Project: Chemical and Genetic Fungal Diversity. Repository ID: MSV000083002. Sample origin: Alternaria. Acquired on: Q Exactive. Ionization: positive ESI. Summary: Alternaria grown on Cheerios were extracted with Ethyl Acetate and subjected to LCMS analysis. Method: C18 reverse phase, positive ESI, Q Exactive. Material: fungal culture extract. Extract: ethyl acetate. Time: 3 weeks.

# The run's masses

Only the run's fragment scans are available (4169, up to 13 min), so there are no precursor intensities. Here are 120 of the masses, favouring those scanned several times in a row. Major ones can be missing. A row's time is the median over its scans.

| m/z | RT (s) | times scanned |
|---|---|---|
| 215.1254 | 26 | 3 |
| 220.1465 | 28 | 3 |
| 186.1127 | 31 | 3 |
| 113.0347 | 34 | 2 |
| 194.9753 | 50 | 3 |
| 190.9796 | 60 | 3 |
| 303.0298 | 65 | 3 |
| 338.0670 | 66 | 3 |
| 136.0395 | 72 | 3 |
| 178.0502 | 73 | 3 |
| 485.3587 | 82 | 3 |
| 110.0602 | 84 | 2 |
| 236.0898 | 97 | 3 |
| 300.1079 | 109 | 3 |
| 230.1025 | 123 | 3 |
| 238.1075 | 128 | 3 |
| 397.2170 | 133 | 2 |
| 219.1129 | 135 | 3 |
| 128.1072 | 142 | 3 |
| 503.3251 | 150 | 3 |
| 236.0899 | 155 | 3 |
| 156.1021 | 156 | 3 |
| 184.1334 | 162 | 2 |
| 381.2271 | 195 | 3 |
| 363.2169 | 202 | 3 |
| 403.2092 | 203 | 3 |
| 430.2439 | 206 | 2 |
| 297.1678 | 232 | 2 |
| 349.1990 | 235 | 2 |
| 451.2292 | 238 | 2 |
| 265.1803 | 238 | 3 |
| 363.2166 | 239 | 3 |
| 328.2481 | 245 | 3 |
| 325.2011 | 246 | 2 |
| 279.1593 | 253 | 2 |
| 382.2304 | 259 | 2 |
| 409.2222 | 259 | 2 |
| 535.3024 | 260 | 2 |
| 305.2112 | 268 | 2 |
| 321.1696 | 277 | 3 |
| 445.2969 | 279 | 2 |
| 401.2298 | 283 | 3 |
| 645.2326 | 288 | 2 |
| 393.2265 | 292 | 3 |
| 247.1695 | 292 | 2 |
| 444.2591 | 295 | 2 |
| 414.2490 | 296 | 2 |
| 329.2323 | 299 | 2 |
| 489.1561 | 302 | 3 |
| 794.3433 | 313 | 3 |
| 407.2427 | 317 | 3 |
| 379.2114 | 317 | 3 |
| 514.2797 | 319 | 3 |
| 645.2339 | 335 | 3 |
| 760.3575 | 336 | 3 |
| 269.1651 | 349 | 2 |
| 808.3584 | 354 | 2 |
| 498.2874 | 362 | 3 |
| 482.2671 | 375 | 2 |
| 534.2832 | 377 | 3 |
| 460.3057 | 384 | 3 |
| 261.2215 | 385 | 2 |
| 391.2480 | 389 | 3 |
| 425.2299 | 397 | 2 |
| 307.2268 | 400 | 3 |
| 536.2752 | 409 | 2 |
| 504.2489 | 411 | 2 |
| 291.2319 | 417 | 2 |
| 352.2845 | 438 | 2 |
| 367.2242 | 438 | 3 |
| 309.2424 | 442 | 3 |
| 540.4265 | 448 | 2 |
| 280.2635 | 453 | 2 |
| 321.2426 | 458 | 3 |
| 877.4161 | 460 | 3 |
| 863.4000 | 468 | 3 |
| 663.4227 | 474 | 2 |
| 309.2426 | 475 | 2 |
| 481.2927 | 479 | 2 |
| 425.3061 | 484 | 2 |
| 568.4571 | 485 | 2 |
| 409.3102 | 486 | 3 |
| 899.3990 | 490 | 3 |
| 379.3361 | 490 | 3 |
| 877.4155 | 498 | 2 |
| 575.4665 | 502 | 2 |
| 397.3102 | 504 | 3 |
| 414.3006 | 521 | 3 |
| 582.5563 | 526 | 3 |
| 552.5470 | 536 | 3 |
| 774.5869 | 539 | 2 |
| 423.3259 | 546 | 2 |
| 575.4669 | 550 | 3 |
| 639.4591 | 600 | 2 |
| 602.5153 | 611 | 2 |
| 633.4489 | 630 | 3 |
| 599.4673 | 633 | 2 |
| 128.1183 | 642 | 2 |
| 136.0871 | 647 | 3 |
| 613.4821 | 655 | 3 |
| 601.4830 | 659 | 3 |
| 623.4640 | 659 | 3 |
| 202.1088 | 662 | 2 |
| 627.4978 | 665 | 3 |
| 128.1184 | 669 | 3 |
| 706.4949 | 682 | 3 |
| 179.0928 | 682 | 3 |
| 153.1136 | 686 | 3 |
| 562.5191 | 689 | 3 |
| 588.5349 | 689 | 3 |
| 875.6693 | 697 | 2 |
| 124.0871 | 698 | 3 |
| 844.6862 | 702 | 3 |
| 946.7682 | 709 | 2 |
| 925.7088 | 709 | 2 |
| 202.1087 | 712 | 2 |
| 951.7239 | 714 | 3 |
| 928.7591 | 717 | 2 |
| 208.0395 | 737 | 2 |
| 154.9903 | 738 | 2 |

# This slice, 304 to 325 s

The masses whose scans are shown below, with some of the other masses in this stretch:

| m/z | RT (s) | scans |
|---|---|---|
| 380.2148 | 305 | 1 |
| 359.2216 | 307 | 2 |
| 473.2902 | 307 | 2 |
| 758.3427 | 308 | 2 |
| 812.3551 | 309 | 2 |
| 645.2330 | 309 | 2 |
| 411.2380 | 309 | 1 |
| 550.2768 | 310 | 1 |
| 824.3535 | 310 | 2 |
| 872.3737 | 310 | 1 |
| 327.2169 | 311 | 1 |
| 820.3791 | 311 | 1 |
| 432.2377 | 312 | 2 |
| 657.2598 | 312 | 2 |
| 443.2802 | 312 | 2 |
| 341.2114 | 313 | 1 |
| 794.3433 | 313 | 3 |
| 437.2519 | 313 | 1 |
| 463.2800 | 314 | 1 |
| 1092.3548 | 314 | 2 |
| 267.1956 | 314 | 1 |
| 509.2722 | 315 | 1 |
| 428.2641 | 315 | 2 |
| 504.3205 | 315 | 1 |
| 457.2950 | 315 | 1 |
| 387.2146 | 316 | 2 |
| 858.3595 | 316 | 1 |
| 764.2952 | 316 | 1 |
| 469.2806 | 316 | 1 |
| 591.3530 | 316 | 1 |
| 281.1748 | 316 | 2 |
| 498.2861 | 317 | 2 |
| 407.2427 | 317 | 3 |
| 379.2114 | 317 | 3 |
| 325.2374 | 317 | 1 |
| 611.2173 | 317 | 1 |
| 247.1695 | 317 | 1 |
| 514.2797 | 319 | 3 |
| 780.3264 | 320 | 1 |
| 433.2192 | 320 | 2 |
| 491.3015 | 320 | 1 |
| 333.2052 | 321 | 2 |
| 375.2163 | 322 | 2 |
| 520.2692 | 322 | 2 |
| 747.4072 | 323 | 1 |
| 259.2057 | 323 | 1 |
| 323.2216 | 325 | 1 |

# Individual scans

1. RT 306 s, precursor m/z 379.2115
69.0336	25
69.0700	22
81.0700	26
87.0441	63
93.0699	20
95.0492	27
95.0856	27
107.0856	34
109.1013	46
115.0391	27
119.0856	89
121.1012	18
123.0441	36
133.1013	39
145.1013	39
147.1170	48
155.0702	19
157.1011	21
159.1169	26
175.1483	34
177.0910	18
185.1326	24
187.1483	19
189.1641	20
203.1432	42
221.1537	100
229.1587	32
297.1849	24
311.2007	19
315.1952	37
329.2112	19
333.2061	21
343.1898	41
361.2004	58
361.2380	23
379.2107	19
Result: Composition C21H31O6+; not identified further.
Candidates for C21H30O6 [M+H]+, with the chance of each:
0.07 Tricycloalterfurene F, CC(=CC1CC2(C)OC3=C(CC2O1)C(=O)C(O)CC3)CCCC(C)C(=O)O
0.03 Tricycloalterfurene E, CC(=CC1CC2(C)OC3=C(CC2O1)C(=O)CCC3O)CCCC(C)C(=O)O
0.90 other
Fragment ions:
69.0336: C4H5O+
69.0700: C5H9+
81.0700: C6H9+
87.0441: C4H7O2+
93.0699: C7H9+
95.0492: C6H7O+
95.0856: C7H11+
107.0856: C8H11+
109.1013: C8H13+
115.0391: C5H7O3+
119.0856: C9H11+
123.0441: C7H7O2+
133.1013: C10H13+
145.1013: C11H13+
147.1170: C11H15+
155.0702: C8H11O3+
157.1011: C12H13+
159.1169: C12H15+
175.1483: C13H19+
177.0910: C11H13O2+
185.1326: C14H17+
187.1483: C14H19+
189.1641: C14H21+
203.1432: C14H19O+
221.1537: C14H21O2+
229.1587: C16H21O+
297.1849: C20H25O2+
315.1952: C20H27O3+
333.2061: C20H29O4+
343.1898: C21H27O4+
361.2004: C21H29O5+
379.2107: C21H31O6+ precursor

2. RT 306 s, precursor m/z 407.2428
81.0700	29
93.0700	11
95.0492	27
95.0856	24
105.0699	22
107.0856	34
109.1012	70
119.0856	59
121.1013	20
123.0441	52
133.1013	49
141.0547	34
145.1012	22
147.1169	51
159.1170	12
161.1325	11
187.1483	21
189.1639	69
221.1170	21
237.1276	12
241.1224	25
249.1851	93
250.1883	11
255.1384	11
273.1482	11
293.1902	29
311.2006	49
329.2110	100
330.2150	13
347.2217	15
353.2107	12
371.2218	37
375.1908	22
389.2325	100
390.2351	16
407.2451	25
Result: Ion C23H35O6+, likely [M+H]+ of C23H34O6; structure open.
Fragment ions:
81.0700: C6H9+
93.0700: C7H9+
95.0492: C6H7O+
95.0856: C7H11+
105.0699: C8H9+
107.0856: C8H11+
109.1012: C8H13+
119.0856: C9H11+
123.0441: C7H7O2+
133.1013: C10H13+
141.0547: C7H9O3+
145.1012: C11H13+
147.1169: C11H15+
159.1170: C12H15+
161.1325: C12H17+
187.1483: C14H19+
189.1639: C14H21+
221.1170: C13H17O3+
249.1851: C16H25O2+
273.1482: C17H21O3+
293.1902: C21H25O+
311.2006: C21H27O2+
329.2110: C21H29O3+
347.2217: C21H31O4+
353.2107: C23H29O3+
371.2218: C23H31O4+
389.2325: C23H33O5+
407.2451: C23H35O6+ precursor

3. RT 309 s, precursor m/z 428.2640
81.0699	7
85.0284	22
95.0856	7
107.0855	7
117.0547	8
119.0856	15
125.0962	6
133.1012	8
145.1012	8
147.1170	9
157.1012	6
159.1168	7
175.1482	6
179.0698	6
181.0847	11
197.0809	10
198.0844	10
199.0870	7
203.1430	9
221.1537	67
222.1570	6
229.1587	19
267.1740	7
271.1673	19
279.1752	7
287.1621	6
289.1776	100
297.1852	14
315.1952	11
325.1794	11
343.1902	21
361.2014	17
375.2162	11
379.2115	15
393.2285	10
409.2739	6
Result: Ion C22H38NO7+, likely [M+NH4]+ of C22H34O7; structure open.
Fragment ions:
81.0699: C6H9+
85.0284: C4H5O2+
95.0856: C7H11+
107.0855: C8H11+
117.0547: C5H9O3+
119.0856: C9H11+
125.0962: C8H13O+
133.1012: C10H13+
145.1012: C11H13+
147.1170: C11H15+
157.1012: C12H13+
159.1168: C12H15+
175.1482: C13H19+
179.0698: C10H11O3+
197.0809: C10H13O4+
203.1430: C14H19O+
221.1537: C14H21O2+
229.1587: C16H21O+
267.1740: C19H23O+
279.1752: C20H23O+
297.1852: C20H25O2+
315.1952: C20H27O3+
325.1794: C21H25O3+
343.1902: C21H27O4+
361.2014: C21H29O5+
375.2162: C22H31O5+
379.2115: C21H31O6+
393.2285: C22H33O6+

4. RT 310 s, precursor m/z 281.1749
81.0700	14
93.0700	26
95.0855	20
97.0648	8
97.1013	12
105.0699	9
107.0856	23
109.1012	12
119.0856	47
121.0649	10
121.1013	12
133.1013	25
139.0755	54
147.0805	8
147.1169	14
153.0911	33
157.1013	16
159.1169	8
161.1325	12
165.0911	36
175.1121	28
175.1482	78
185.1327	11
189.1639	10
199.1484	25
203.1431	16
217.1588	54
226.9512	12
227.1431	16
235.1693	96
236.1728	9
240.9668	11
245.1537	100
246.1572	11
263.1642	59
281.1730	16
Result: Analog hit: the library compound | C=CC1(C)CC(O)C2(CCC3C(C)(C(=O)O)CCCC3(C)C2=O)C1 | [M+H]+ | delta -54.0470 | -C4H6. So [M+H]+ of C16H24O4. Treat the relationship as a lead only.
Fragment ions:
81.0700: C6H9+
93.0700: C7H9+
95.0855: C7H11+
105.0699: C8H9+
107.0856: C8H11+
109.1012: C8H13+
119.0856: C9H11+
133.1013: C10H13+
139.0755: C8H11O2+
147.1169: C11H15+
153.0911: C9H13O2+
159.1169: C12H15+
161.1325: C12H17+
165.0911: C10H13O2+
175.1482: C13H19+
189.1639: C14H21+
199.1484: C15H19+
217.1588: C15H21O+
227.1431: C16H19O+
235.1693: C15H23O2+
245.1537: C16H21O2+
263.1642: C16H23O3+
281.1730: C16H25O4+ precursor

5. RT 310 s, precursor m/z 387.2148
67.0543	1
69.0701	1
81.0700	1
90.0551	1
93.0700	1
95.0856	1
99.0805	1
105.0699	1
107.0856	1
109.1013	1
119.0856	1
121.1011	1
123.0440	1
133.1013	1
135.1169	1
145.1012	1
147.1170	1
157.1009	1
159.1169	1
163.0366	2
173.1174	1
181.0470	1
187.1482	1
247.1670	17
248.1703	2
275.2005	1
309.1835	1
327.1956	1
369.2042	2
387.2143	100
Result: Ion C21H32NaO5+, likely [M+Na]+ of C21H32O5; structure open.
Fragment ions:
81.0700: C6H9+
93.0700: C7H9+
95.0856: C7H11+
107.0856: C8H11+
109.1013: C8H13+
119.0856: C9H11+
145.1012: C11H13+
147.1170: C11H15+
159.1169: C12H15+
163.0366: C7H8NaO3+
187.1482: C14H19+
247.1670: C14H24NaO2+
275.2005: C18H27O2+
327.1956: C21H27O3+
369.2042: C21H30NaO4+
387.2143: C21H32NaO5+ precursor

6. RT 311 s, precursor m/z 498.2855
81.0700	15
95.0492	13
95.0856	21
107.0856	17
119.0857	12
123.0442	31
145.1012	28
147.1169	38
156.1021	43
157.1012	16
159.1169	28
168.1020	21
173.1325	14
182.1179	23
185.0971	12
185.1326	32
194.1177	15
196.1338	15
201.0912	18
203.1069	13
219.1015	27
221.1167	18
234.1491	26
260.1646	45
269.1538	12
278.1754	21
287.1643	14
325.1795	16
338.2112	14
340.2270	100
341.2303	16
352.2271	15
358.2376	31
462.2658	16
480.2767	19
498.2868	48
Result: Composition C29H40NO6+; not identified further.
Fragment ions:
81.0700: C6H9+
95.0492: C6H7O+
95.0856: C7H11+
107.0856: C8H11+
119.0857: C9H11+
123.0442: C7H7O2+
145.1012: C11H13+
147.1169: C11H15+
156.1021: C8H14NO2+
157.1012: C12H13+
159.1169: C12H15+
168.1020: C9H14NO2+
173.1325: C13H17+
182.1179: C10H16NO2+
185.0971: C13H13O+
185.1326: C14H17+
194.1177: C11H16NO2+
196.1338: C11H18NO2+
201.0912: C13H13O2+
203.1069: C13H15O2+
219.1015: C13H15O3+
221.1167: C13H17O3+
234.1491: C14H20NO2+
260.1646: C16H22NO2+
269.1538: C18H21O2+
278.1754: C16H24NO3+
287.1643: C18H23O3+
325.1795: C21H25O3+
338.2112: C22H28NO2+
340.2270: C22H30NO2+
352.2271: C23H30NO2+
358.2376: C22H32NO3+
462.2658: C29H36NO4+
498.2868: C29H40NO6+ precursor

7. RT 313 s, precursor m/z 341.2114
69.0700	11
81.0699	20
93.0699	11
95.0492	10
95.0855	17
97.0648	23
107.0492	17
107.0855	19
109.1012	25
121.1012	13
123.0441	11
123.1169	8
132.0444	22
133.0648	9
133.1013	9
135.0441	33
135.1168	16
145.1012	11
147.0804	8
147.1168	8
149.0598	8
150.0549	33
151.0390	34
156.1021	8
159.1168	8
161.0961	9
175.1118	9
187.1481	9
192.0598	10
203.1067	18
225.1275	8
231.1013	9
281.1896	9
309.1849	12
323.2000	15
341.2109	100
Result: Composition C22H29O3+; not identified further.
Fragment ions:
69.0700: C5H9+
81.0699: C6H9+
93.0699: C7H9+
95.0492: C6H7O+
95.0855: C7H11+
97.0648: C6H9O+
107.0492: C7H7O+
107.0855: C8H11+
109.1012: C8H13+
123.0441: C7H7O2+
123.1169: C9H15+
133.0648: C9H9O+
133.1013: C10H13+
135.0441: C8H7O2+
135.1168: C10H15+
145.1012: C11H13+
147.0804: C10H11O+
147.1168: C11H15+
149.0598: C9H9O2+
151.0390: C8H7O3+
159.1168: C12H15+
161.0961: C11H13O+
175.1118: C12H15O+
187.1481: C14H19+
203.1067: C13H15O2+
225.1275: C16H17O+
231.1013: C14H15O3+
281.1896: C20H25O+
309.1849: C21H25O2+
323.2000: C22H27O2+
341.2109: C22H29O3+ precursor

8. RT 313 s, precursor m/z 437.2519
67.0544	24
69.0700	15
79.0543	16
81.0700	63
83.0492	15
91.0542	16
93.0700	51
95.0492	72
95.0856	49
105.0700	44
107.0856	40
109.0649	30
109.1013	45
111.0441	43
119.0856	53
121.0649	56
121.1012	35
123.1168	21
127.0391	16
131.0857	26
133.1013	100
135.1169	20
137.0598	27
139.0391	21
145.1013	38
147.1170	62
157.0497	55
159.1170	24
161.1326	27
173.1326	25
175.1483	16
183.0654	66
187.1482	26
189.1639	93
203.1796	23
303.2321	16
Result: Tentative composition C22H38NaO7+. This ion alone may not settle the call.
Fragment ions:
67.0544: C5H7+
69.0700: C5H9+
79.0543: C6H7+
81.0700: C6H9+
83.0492: C5H7O+
91.0542: C7H7+
93.0700: C7H9+
95.0492: C6H7O+
95.0856: C7H11+
105.0700: C8H9+
107.0856: C8H11+
109.0649: C7H9O+
109.1013: C8H13+
111.0441: C6H7O2+
119.0856: C9H11+
121.0649: C8H9O+
123.1168: C9H15+
127.0391: C6H7O3+
131.0857: C10H11+
133.1013: C10H13+
135.1169: C10H15+
137.0598: C8H9O2+
139.0391: C7H7O3+
145.1013: C11H13+
147.1170: C11H15+
157.0497: C7H9O4+
159.1170: C12H15+
161.1326: C12H17+
173.1326: C13H17+
175.1483: C13H19+
183.0654: C9H11O4+
187.1482: C14H19+
189.1639: C14H21+
203.1796: C15H23+
303.2321: C20H31O2+

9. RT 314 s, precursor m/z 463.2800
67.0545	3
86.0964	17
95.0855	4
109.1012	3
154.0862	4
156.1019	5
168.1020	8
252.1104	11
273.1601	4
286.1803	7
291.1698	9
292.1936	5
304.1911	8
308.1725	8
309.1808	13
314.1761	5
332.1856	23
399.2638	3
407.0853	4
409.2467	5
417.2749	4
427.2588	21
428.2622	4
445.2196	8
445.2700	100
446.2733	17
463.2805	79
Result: Tentative composition C25H39N2O6+.
Fragment ions:
86.0964: C5H12N+
154.0862: C8H12NO2+
156.1019: C8H14NO2+
168.1020: C9H14NO2+
252.1104: C12H16N2O4+•
273.1601: C16H21N2O2+
286.1803: C18H24NO2+
291.1698: C16H23N2O3+
304.1911: C18H26NO3+
309.1808: C16H25N2O4+
314.1761: C19H24NO3+
332.1856: C19H26NO4+
427.2588: C25H35N2O4+
445.2700: C25H37N2O5+
463.2805: C25H39N2O6+ precursor

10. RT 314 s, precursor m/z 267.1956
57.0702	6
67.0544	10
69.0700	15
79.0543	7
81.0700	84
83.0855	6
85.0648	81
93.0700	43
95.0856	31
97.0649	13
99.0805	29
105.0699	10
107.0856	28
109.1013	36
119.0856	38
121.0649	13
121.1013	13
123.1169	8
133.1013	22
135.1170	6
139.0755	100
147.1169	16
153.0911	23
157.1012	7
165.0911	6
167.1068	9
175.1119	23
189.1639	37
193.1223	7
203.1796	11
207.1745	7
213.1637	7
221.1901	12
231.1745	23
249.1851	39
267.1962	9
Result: Composition C16H27O3+; not identified further.
Fragment ions:
57.0702: C4H9+
67.0544: C5H7+
69.0700: C5H9+
79.0543: C6H7+
81.0700: C6H9+
83.0855: C6H11+
85.0648: C5H9O+
93.0700: C7H9+
95.0856: C7H11+
97.0649: C6H9O+
99.0805: C6H11O+
105.0699: C8H9+
107.0856: C8H11+
109.1013: C8H13+
119.0856: C9H11+
121.0649: C8H9O+
123.1169: C9H15+
133.1013: C10H13+
135.1170: C10H15+
139.0755: C8H11O2+
147.1169: C11H15+
153.0911: C9H13O2+
165.0911: C10H13O2+
167.1068: C10H15O2+
189.1639: C14H21+
193.1223: C12H17O2+
203.1796: C15H23+
207.1745: C14H23O+
213.1637: C16H21+
221.1901: C15H25O+
231.1745: C16H23O+
249.1851: C16H25O2+
267.1962: C16H27O3+ precursor

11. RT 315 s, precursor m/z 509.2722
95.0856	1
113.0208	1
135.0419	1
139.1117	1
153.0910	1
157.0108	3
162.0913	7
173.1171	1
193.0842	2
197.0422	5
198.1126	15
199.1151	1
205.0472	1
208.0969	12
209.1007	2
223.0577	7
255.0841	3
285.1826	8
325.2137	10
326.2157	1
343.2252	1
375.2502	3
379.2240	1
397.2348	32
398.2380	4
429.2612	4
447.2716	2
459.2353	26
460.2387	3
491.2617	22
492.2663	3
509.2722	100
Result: Ion C25H42NaO9+, likely [M+Na]+ of C25H42O9; structure open.
Fragment ions:
157.0108: C4H6NaO5+
173.1171: C9H17O3+
193.0842: C9H14NaO3+
197.0422: C7H10NaO5+
223.0577: C9H12NaO5+
255.0841: C10H16NaO6+
285.1826: C17H26NaO2+
325.2137: C20H30NaO2+
375.2502: C21H36NaO4+
429.2612: C24H38NaO5+
447.2716: C24H40NaO6+
491.2617: C25H40NaO8+
509.2722: C25H42NaO9+ precursor

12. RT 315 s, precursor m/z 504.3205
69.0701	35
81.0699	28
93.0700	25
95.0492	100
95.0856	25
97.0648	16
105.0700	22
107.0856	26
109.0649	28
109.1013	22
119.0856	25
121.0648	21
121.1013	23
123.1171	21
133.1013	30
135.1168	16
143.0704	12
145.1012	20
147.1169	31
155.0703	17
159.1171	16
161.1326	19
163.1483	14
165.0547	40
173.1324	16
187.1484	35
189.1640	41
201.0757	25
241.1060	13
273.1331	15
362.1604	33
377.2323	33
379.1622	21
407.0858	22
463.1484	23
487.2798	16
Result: Low-mass fragments fit 173.1324 C13H17+, 163.1483 C12H19+, 161.1326 C12H17+, 159.1171 C12H15+, 155.0703 C8H11O3+, 147.1169 C11H15+, 145.1012 C11H13+, 143.0704 C7H11O3+, 135.1168 C10H15+, 133.1013 C10H13+, 123.1171 C9H15+, 121.0648 C8H9O+, 119.0856 C9H11+, 109.1013 C8H13+, 109.0649 C7H9O+, 107.0856 C8H11+, 105.0700 C8H9+, 97.0648 C6H9O+, 95.0856 C7H11+, 95.0492 C6H7O+, 93.0700 C7H9+, 81.0699 C6H9+, 69.0701 C5H9+.

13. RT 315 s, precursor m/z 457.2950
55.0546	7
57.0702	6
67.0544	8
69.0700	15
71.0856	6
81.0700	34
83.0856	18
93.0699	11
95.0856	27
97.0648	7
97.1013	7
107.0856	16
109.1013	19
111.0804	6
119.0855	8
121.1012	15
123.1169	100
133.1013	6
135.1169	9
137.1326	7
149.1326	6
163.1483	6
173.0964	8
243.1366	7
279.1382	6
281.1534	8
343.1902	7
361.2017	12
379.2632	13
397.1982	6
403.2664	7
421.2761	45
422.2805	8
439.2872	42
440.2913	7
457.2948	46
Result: Tentative composition C28H41O5+.
Fragment ions:
55.0546: C4H7+
57.0702: C4H9+
67.0544: C5H7+
69.0700: C5H9+
71.0856: C5H11+
81.0700: C6H9+
83.0856: C6H11+
93.0699: C7H9+
95.0856: C7H11+
97.0648: C6H9O+
97.1013: C7H13+
107.0856: C8H11+
109.1013: C8H13+
111.0804: C7H11O+
119.0855: C9H11+
123.1169: C9H15+
133.1013: C10H13+
135.1169: C10H15+
137.1326: C10H17+
149.1326: C11H17+
163.1483: C12H19+
173.0964: C12H13O+
281.1534: C19H21O2+
343.1902: C21H27O4+
361.2017: C21H29O5+
379.2632: C26H35O2+
457.2948: C28H41O5+ precursor

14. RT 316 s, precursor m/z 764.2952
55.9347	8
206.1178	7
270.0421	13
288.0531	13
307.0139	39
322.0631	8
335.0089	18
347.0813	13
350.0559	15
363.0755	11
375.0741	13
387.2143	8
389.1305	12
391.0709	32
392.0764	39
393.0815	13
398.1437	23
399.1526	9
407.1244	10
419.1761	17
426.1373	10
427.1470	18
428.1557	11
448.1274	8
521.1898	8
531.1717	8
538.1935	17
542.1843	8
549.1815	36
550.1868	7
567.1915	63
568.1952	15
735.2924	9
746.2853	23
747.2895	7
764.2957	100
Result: Precursor loses H2O to 746.2853.

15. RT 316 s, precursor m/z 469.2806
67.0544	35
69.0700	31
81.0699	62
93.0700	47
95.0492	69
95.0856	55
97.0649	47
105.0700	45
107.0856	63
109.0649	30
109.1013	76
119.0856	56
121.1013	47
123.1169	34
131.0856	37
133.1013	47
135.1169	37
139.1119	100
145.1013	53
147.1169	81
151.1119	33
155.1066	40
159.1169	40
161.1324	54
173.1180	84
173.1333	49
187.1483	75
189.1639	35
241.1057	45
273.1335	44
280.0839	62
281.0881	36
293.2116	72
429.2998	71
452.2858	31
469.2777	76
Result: Tentative composition C25H41O8+. This ion alone may not settle the call.
Fragment ions:
67.0544: C5H7+
69.0700: C5H9+
81.0699: C6H9+
93.0700: C7H9+
95.0492: C6H7O+
95.0856: C7H11+
97.0649: C6H9O+
105.0700: C8H9+
107.0856: C8H11+
109.0649: C7H9O+
109.1013: C8H13+
119.0856: C9H11+
123.1169: C9H15+
131.0856: C10H11+
133.1013: C10H13+
135.1169: C10H15+
139.1119: C9H15O+
145.1013: C11H13+
147.1169: C11H15+
151.1119: C10H15O+
155.1066: C9H15O2+
159.1169: C12H15+
161.1324: C12H17+
173.1180: C9H17O3+
173.1333: C13H17+
187.1483: C14H19+
189.1639: C14H21+
273.1335: C13H21O6+
293.2116: C18H29O3+
469.2777: C25H41O8+ precursor

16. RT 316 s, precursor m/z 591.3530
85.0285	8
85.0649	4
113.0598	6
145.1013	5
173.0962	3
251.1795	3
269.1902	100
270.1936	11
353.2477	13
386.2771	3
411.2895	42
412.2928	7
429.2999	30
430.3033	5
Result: Ion C33H51O9+, likely [M+H]+ of C33H50O9; structure open. Likely class: Steroids and steroid derivatives.
Fragment ions:
85.0285: C4H5O2+
85.0649: C5H9O+
113.0598: C6H9O2+
145.1013: C11H13+
269.1902: C19H25O+
353.2477: C24H33O2+
411.2895: C27H39O3+
429.2999: C27H41O4+

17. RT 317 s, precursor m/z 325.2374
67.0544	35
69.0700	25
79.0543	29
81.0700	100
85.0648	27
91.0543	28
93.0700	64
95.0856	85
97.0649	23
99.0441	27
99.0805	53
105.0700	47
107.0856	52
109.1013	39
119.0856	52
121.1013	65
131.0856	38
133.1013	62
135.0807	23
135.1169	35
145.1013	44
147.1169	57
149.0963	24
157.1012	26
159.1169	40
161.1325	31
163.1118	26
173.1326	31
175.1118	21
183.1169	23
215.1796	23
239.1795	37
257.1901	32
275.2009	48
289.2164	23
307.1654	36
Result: Ion C19H33O4+, likely [M+H]+ of C19H32O4; structure open.
Fragment ions:
67.0544: C5H7+
69.0700: C5H9+
79.0543: C6H7+
81.0700: C6H9+
85.0648: C5H9O+
91.0543: C7H7+
93.0700: C7H9+
95.0856: C7H11+
97.0649: C6H9O+
99.0441: C5H7O2+
99.0805: C6H11O+
105.0700: C8H9+
107.0856: C8H11+
109.1013: C8H13+
119.0856: C9H11+
131.0856: C10H11+
133.1013: C10H13+
135.0807: C9H11O+
135.1169: C10H15+
145.1013: C11H13+
147.1169: C11H15+
149.0963: C10H13O+
157.1012: C12H13+
159.1169: C12H15+
161.1325: C12H17+
163.1118: C11H15O+
173.1326: C13H17+
175.1118: C12H15O+
215.1796: C16H23+
239.1795: C18H23+
257.1901: C18H25O+
275.2009: C18H27O2+
289.2164: C19H29O2+

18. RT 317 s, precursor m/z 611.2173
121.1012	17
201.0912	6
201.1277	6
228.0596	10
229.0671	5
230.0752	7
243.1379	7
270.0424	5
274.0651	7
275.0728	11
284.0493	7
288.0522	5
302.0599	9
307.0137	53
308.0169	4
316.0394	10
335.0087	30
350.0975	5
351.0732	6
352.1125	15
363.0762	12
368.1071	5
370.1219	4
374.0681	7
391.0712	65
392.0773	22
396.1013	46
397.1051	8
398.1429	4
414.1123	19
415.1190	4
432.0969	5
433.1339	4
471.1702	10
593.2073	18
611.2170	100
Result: Candidate ion formulas, none certain: C30H35N4O8S+ 0.10. Precursor loses H2O to 593.2073.

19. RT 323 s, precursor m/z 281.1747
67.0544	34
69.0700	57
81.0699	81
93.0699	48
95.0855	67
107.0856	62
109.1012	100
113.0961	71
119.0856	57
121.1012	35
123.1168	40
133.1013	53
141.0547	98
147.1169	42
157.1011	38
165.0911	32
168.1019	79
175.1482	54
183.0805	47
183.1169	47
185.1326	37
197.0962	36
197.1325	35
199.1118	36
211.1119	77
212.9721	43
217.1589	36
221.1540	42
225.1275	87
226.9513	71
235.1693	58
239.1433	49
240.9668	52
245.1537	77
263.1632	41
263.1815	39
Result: Composition C16H25O4+; not identified further.
Fragment ions:
67.0544: C5H7+
69.0700: C5H9+
81.0699: C6H9+
93.0699: C7H9+
95.0855: C7H11+
107.0856: C8H11+
109.1012: C8H13+
113.0961: C7H13O+
119.0856: C9H11+
123.1168: C9H15+
133.1013: C10H13+
141.0547: C7H9O3+
147.1169: C11H15+
165.0911: C10H13O2+
175.1482: C13H19+
183.0805: C13H11O+
183.1169: C14H15+
185.1326: C14H17+
197.0962: C14H13O+
197.1325: C15H17+
199.1118: C14H15O+
211.1119: C15H15O+
217.1589: C15H21O+
221.1540: C14H21O2+
235.1693: C15H23O2+
245.1537: C16H21O2+

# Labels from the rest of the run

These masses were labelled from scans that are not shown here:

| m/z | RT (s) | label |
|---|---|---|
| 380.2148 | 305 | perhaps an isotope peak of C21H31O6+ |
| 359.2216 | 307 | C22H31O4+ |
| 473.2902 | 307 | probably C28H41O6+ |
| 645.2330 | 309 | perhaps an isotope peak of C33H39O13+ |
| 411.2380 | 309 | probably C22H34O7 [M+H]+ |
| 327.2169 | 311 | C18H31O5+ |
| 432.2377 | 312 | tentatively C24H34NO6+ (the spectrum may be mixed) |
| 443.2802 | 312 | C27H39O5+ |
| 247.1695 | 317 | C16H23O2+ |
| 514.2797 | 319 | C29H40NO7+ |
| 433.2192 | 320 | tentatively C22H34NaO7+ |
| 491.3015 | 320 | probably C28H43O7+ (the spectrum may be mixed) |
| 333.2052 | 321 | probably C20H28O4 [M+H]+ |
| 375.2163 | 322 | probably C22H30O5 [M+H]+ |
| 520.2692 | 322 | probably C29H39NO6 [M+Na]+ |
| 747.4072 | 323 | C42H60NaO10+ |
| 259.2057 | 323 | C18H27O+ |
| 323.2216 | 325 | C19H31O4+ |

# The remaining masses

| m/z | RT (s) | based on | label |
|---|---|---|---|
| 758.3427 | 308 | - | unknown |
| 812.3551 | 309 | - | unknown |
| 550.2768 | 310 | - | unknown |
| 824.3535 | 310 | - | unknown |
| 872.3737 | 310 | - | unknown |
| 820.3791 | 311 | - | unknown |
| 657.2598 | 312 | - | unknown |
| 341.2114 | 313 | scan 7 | C22H29O3+ |
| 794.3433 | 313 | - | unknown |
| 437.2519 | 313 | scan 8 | tentatively C22H38NaO7+ |
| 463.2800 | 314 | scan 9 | tentatively C25H39N2O6+ |
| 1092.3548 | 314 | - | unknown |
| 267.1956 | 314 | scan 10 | C16H27O3+ |
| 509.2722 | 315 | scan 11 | probably C25H42O9 [M+Na]+ |
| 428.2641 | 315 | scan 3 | probably C22H34O7 [M+NH4]+ |
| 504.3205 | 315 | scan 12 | unknown |
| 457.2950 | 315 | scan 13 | tentatively C28H41O5+ |
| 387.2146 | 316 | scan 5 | probably C21H32O5 [M+Na]+ |
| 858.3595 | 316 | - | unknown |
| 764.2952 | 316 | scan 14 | unknown |
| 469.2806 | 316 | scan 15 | tentatively C25H41O8+ |
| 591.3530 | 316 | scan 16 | probably C33H50O9 [M+H]+ |
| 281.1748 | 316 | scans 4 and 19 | probably C16H24O4 [M+H]+ |
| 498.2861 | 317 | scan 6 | C29H40NO6+ |
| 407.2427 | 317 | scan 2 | probably C23H34O6 [M+H]+ |
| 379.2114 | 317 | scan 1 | C21H31O6+ |
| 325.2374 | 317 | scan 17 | probably C19H32O4 [M+H]+ |
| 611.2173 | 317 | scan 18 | unknown |
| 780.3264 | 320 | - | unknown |